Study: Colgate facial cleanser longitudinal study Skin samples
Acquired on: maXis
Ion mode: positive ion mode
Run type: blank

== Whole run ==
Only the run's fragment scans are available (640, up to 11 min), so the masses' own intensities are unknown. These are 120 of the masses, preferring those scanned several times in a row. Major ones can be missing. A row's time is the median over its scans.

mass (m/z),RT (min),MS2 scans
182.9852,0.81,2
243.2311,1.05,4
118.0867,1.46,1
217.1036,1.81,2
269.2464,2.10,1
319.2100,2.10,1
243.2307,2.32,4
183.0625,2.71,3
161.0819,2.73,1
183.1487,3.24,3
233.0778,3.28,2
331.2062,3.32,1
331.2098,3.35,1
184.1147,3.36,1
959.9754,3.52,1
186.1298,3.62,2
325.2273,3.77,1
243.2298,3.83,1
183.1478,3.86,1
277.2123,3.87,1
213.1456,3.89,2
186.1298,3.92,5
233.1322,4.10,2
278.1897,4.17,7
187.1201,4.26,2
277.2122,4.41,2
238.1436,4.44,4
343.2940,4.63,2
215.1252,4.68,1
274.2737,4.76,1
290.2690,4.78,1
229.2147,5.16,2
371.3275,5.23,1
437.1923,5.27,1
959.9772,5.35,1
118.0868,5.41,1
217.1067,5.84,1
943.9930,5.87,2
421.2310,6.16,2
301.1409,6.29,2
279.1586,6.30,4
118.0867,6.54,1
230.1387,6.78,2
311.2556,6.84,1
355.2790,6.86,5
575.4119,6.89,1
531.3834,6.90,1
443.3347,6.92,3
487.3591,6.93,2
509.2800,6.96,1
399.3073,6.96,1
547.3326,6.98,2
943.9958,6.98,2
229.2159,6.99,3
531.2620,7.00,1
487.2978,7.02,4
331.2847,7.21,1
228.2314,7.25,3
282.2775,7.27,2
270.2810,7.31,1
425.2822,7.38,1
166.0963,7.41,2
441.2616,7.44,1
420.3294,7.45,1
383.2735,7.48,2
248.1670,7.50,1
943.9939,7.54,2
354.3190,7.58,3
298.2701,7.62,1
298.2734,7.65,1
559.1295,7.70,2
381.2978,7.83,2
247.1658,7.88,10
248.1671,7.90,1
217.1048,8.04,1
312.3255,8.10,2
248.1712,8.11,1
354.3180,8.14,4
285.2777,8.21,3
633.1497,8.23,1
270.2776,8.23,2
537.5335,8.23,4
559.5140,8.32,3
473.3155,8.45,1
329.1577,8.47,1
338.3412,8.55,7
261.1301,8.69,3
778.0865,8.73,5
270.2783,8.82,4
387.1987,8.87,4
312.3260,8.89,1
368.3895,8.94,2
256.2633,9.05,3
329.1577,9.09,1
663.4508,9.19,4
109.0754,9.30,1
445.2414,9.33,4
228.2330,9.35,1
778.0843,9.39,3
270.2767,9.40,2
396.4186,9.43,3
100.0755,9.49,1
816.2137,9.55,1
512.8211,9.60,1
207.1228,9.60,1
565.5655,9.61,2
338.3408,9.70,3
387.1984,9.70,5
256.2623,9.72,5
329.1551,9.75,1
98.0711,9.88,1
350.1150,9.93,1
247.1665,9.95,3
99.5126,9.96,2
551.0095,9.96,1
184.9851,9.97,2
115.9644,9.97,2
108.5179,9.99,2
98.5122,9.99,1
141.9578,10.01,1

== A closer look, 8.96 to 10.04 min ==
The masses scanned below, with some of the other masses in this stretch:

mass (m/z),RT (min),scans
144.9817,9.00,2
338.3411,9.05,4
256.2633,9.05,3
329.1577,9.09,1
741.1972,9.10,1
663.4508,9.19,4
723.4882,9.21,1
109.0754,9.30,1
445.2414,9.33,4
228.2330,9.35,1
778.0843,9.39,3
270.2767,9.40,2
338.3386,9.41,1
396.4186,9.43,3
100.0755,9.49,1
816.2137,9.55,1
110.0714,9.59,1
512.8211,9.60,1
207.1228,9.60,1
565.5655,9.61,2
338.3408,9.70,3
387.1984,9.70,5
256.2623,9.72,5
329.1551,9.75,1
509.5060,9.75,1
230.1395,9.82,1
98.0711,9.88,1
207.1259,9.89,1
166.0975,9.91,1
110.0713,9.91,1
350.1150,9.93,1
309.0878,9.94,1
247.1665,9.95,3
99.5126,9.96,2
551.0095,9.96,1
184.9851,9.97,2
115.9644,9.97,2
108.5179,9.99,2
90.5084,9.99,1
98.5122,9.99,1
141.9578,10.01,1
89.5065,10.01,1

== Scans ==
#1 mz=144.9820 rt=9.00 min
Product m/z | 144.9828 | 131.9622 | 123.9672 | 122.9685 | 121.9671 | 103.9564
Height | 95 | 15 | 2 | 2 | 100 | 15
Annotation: Ion formula probably C5H2N2NaS+. This scan alone may not settle the call. Some main peaks are unassigned, so the spectrum may be mixed.

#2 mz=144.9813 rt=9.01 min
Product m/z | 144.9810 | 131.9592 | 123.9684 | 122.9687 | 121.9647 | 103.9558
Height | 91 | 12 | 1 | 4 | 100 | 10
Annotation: Likely inorganic or metal-containing ion. Estimated probability 0.80.

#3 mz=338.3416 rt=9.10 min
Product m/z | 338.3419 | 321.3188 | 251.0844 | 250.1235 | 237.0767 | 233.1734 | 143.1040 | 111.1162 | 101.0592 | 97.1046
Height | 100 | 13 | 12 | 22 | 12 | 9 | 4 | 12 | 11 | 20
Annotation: Ion formula probably C22H44NO+.

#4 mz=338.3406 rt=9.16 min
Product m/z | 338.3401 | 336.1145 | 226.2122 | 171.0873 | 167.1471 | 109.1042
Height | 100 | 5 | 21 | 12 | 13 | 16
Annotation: Ion formula probably C22H44NO+.

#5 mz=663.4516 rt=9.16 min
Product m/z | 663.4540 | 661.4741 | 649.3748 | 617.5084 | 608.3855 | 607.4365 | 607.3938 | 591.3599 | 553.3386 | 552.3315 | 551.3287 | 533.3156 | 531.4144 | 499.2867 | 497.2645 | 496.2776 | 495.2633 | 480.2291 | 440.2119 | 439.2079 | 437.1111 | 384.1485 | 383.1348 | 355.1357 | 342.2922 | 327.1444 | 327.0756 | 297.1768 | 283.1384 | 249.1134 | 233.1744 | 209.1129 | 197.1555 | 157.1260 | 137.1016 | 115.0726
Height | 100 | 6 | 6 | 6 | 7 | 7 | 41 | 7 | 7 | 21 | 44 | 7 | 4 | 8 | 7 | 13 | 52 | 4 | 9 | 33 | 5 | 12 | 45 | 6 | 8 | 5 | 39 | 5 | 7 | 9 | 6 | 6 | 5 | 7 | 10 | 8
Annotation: Tentatively Tris(2,4-di-tert-butylphenyl)phosphate, CC(C)(C)c1ccc(OP(=O)(Oc2ccc(C(C)(C)C)cc2C(C)(C)C)Oc2ccc(C(C)(C)C)cc2C(C)(C)C)c(C(C)(C)C)c1 (C42H63O4P, [M+H]+). Estimated probability 0.60. Class: Organic phosphoric acids and derivatives.
Possible structures for C42H63O4P [M+H]+ (probability):
- Tris(2,4-di-tert-butylphenyl)phosphate, CC(C)(C)c1ccc(OP(=O)(Oc2ccc(C(C)(C)C)cc2C(C)(C)C)Oc2ccc(C(C)(C)C)cc2C(C)(C)C)c(C(C)(C)C)c1: 0.60
- tris(2,6-ditert-butylphenyl) phosphate, CC(C)(C)c1cccc(C(C)(C)C)c1OP(=O)(Oc1c(C(C)(C)C)cccc1C(C)(C)C)Oc1c(C(C)(C)C)cccc1C(C)(C)C: 0.05
- not listed: 0.35
Fragment ions:
- 663.4540: C42H64O4P+ (precursor)
- 607.3938: C38H56O4P+
- 591.3599: C37H52O4P+
- 551.3287: C34H48O4P+
- 533.3156: C34H46O3P+
- 495.2633: C30H40O4P+
- 327.0756: C18H16O4P+

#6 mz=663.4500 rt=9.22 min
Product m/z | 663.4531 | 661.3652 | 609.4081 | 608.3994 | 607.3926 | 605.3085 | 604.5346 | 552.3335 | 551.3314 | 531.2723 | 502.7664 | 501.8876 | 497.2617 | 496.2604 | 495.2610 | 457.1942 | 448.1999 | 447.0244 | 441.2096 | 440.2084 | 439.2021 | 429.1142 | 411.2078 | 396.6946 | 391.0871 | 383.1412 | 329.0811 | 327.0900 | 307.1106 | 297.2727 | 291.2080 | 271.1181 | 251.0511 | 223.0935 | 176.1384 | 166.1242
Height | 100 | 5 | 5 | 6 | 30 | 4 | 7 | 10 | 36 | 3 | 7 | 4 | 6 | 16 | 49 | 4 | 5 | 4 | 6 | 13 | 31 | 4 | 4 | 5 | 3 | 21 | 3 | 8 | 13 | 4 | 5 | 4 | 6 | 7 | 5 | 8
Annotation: Likely Tris(2,4-di-tert-butylphenyl)phosphate, CC(C)(C)c1ccc(OP(=O)(Oc2ccc(C(C)(C)C)cc2C(C)(C)C)Oc2ccc(C(C)(C)C)cc2C(C)(C)C)c(C(C)(C)C)c1 (C42H63O4P, [M+H]+). Estimated probability 0.79. Class: Organic phosphoric acids and derivatives.
Possible structures for C42H63O4P [M+H]+ (probability):
- Tris(2,4-di-tert-butylphenyl)phosphate, CC(C)(C)c1ccc(OP(=O)(Oc2ccc(C(C)(C)C)cc2C(C)(C)C)Oc2ccc(C(C)(C)C)cc2C(C)(C)C)c(C(C)(C)C)c1: 0.79
- not listed: 0.21
Fragment ions:
- 663.4531: C42H64O4P+ (precursor)
- 609.4081: C38H58O4P+
- 607.3926: C38H56O4P+
- 551.3314: C34H48O4P+
- 495.2610: C30H40O4P+
- 439.2021: C26H32O4P+
- 411.2078: C25H32O3P+
- 383.1412: C22H24O4P+

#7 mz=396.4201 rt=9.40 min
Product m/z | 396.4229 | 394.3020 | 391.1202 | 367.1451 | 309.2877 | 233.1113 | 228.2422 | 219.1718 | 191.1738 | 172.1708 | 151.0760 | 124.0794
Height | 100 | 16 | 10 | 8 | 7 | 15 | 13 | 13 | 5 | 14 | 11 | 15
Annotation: Ion formula probably C26H54NO+. This scan alone may not settle the call.

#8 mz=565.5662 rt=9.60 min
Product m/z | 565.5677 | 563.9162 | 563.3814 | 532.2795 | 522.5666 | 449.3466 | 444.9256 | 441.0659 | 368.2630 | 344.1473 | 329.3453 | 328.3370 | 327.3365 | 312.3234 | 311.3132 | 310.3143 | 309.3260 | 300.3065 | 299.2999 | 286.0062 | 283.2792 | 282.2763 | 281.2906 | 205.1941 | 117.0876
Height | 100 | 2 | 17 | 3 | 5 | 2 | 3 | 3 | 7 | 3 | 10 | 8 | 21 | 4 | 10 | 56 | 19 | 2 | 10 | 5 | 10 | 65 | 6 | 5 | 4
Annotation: The ion is C36H73N2O2+. This scan alone may not settle the call. Some main peaks are unassigned, so the spectrum may be mixed.

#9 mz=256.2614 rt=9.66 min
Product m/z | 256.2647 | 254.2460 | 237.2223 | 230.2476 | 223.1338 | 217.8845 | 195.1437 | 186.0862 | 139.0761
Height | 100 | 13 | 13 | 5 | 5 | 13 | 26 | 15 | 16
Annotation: The ion is C16H34NO+. This scan alone may not settle the call.

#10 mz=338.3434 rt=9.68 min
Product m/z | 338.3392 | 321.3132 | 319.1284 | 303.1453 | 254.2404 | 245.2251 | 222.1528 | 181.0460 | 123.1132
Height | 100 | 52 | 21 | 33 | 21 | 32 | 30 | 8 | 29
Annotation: The ion is C22H44NO+. This scan alone may not settle the call.

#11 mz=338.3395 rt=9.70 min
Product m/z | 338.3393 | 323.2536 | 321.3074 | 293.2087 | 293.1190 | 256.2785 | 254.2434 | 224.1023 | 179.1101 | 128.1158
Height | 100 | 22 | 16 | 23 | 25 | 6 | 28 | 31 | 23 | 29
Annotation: The ion is C22H44NO+. This scan alone may not settle the call. Some main peaks are unassigned, so the spectrum may be mixed.

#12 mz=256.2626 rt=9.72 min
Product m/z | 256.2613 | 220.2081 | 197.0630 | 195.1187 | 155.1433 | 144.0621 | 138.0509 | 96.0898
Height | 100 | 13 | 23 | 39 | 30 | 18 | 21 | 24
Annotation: Ion formula probably C16H34NO+.

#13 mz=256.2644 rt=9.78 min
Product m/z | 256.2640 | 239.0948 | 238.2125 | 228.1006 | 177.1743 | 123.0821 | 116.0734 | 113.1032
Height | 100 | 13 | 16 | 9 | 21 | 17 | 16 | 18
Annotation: Ion formula probably C16H34NO+. This scan alone may not settle the call.

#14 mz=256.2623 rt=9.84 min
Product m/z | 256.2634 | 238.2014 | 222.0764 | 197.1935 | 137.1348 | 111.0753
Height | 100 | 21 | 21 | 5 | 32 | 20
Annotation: Ion formula probably C16H34NO+. This scan alone may not settle the call.

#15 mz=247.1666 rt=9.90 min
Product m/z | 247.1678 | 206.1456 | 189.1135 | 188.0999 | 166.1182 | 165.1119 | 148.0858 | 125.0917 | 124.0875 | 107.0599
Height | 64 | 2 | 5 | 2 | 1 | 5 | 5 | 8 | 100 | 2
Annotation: Ion formula probably C12H19N6+. Estimated probability 0.74.
Fragment ions:
- 247.1678: C12H19N6+ (precursor)
- 189.1135: C10H13N4+
- 165.1119: C8H13N4+
- 148.0858: C8H10N3+
- 124.0875: C6H10N3+

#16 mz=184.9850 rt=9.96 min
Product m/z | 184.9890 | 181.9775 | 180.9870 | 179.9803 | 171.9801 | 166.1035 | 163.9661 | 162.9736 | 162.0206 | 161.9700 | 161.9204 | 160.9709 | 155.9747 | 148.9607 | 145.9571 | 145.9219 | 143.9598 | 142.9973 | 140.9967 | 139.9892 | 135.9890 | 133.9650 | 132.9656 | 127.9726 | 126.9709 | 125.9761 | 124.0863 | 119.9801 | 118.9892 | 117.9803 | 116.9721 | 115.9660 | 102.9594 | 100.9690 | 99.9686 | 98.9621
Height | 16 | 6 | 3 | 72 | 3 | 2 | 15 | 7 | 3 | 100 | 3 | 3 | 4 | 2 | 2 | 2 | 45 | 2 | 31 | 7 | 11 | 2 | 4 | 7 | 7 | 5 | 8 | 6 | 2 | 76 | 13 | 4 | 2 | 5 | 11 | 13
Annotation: Likely inorganic or metal-containing ion. Estimated probability 0.80.

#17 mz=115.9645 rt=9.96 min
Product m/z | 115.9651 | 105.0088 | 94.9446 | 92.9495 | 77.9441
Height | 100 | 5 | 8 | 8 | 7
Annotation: Likely inorganic or metal-containing ion. Estimated probability 0.80.

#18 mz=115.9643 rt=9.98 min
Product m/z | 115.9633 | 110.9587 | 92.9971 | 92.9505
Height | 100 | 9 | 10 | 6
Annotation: Likely inorganic or metal-containing ion. This scan alone may not settle the call. Estimated probability 0.74.

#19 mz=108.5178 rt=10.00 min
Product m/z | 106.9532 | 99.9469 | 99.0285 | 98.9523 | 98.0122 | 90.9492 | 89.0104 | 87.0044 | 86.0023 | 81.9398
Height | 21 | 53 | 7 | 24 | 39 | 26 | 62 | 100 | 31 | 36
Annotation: Likely inorganic or metal-containing ion. This scan alone may not settle the call. Estimated probability 0.76.

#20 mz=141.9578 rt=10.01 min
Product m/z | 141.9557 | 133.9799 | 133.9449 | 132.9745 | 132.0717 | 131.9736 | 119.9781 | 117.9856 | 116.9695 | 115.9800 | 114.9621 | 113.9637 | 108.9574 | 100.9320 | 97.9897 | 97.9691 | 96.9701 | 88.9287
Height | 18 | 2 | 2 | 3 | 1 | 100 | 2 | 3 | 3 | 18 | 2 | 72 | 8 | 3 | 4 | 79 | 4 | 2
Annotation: Likely inorganic or metal-containing ion. Estimated probability 0.80.

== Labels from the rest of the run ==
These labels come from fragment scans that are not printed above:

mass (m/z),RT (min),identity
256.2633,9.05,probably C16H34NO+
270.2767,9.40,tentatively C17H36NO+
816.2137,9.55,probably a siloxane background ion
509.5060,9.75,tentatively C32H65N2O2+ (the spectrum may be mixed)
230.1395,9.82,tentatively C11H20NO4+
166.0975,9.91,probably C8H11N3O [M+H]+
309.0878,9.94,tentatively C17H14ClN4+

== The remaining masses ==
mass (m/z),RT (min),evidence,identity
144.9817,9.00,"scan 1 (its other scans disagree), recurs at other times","tentatively C5H2N2NaS+ (the spectrum may be mixed) (perhaps background, or a peak's tail)"
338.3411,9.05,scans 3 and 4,tentatively C22H44NO+
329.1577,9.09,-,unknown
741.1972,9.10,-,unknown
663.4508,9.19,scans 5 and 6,"likely Tris(2,4-di-tert-butylphenyl)phosphate, C42H63O4P [M+H]+, usually a lab contaminant"
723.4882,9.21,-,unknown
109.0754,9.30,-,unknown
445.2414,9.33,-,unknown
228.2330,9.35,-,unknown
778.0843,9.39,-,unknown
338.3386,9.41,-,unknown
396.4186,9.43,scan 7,tentatively C26H54NO+
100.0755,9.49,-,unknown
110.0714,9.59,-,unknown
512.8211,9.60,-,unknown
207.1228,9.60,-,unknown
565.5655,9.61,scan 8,probably C36H73N2O2+ (the spectrum may be mixed)
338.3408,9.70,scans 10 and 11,probably C22H44NO+
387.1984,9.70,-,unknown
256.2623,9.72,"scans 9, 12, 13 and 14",probably C16H34NO+
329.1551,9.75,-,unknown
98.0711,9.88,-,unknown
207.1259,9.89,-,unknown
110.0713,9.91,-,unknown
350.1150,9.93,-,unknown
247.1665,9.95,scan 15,tentatively C12H19N6+
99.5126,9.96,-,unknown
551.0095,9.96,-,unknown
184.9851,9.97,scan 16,probably an inorganic or metal-containing ion
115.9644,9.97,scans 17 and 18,probably an inorganic or metal-containing ion
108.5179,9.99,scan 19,probably an inorganic or metal-containing ion
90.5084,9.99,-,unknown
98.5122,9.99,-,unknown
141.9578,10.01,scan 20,probably an inorganic or metal-containing ion
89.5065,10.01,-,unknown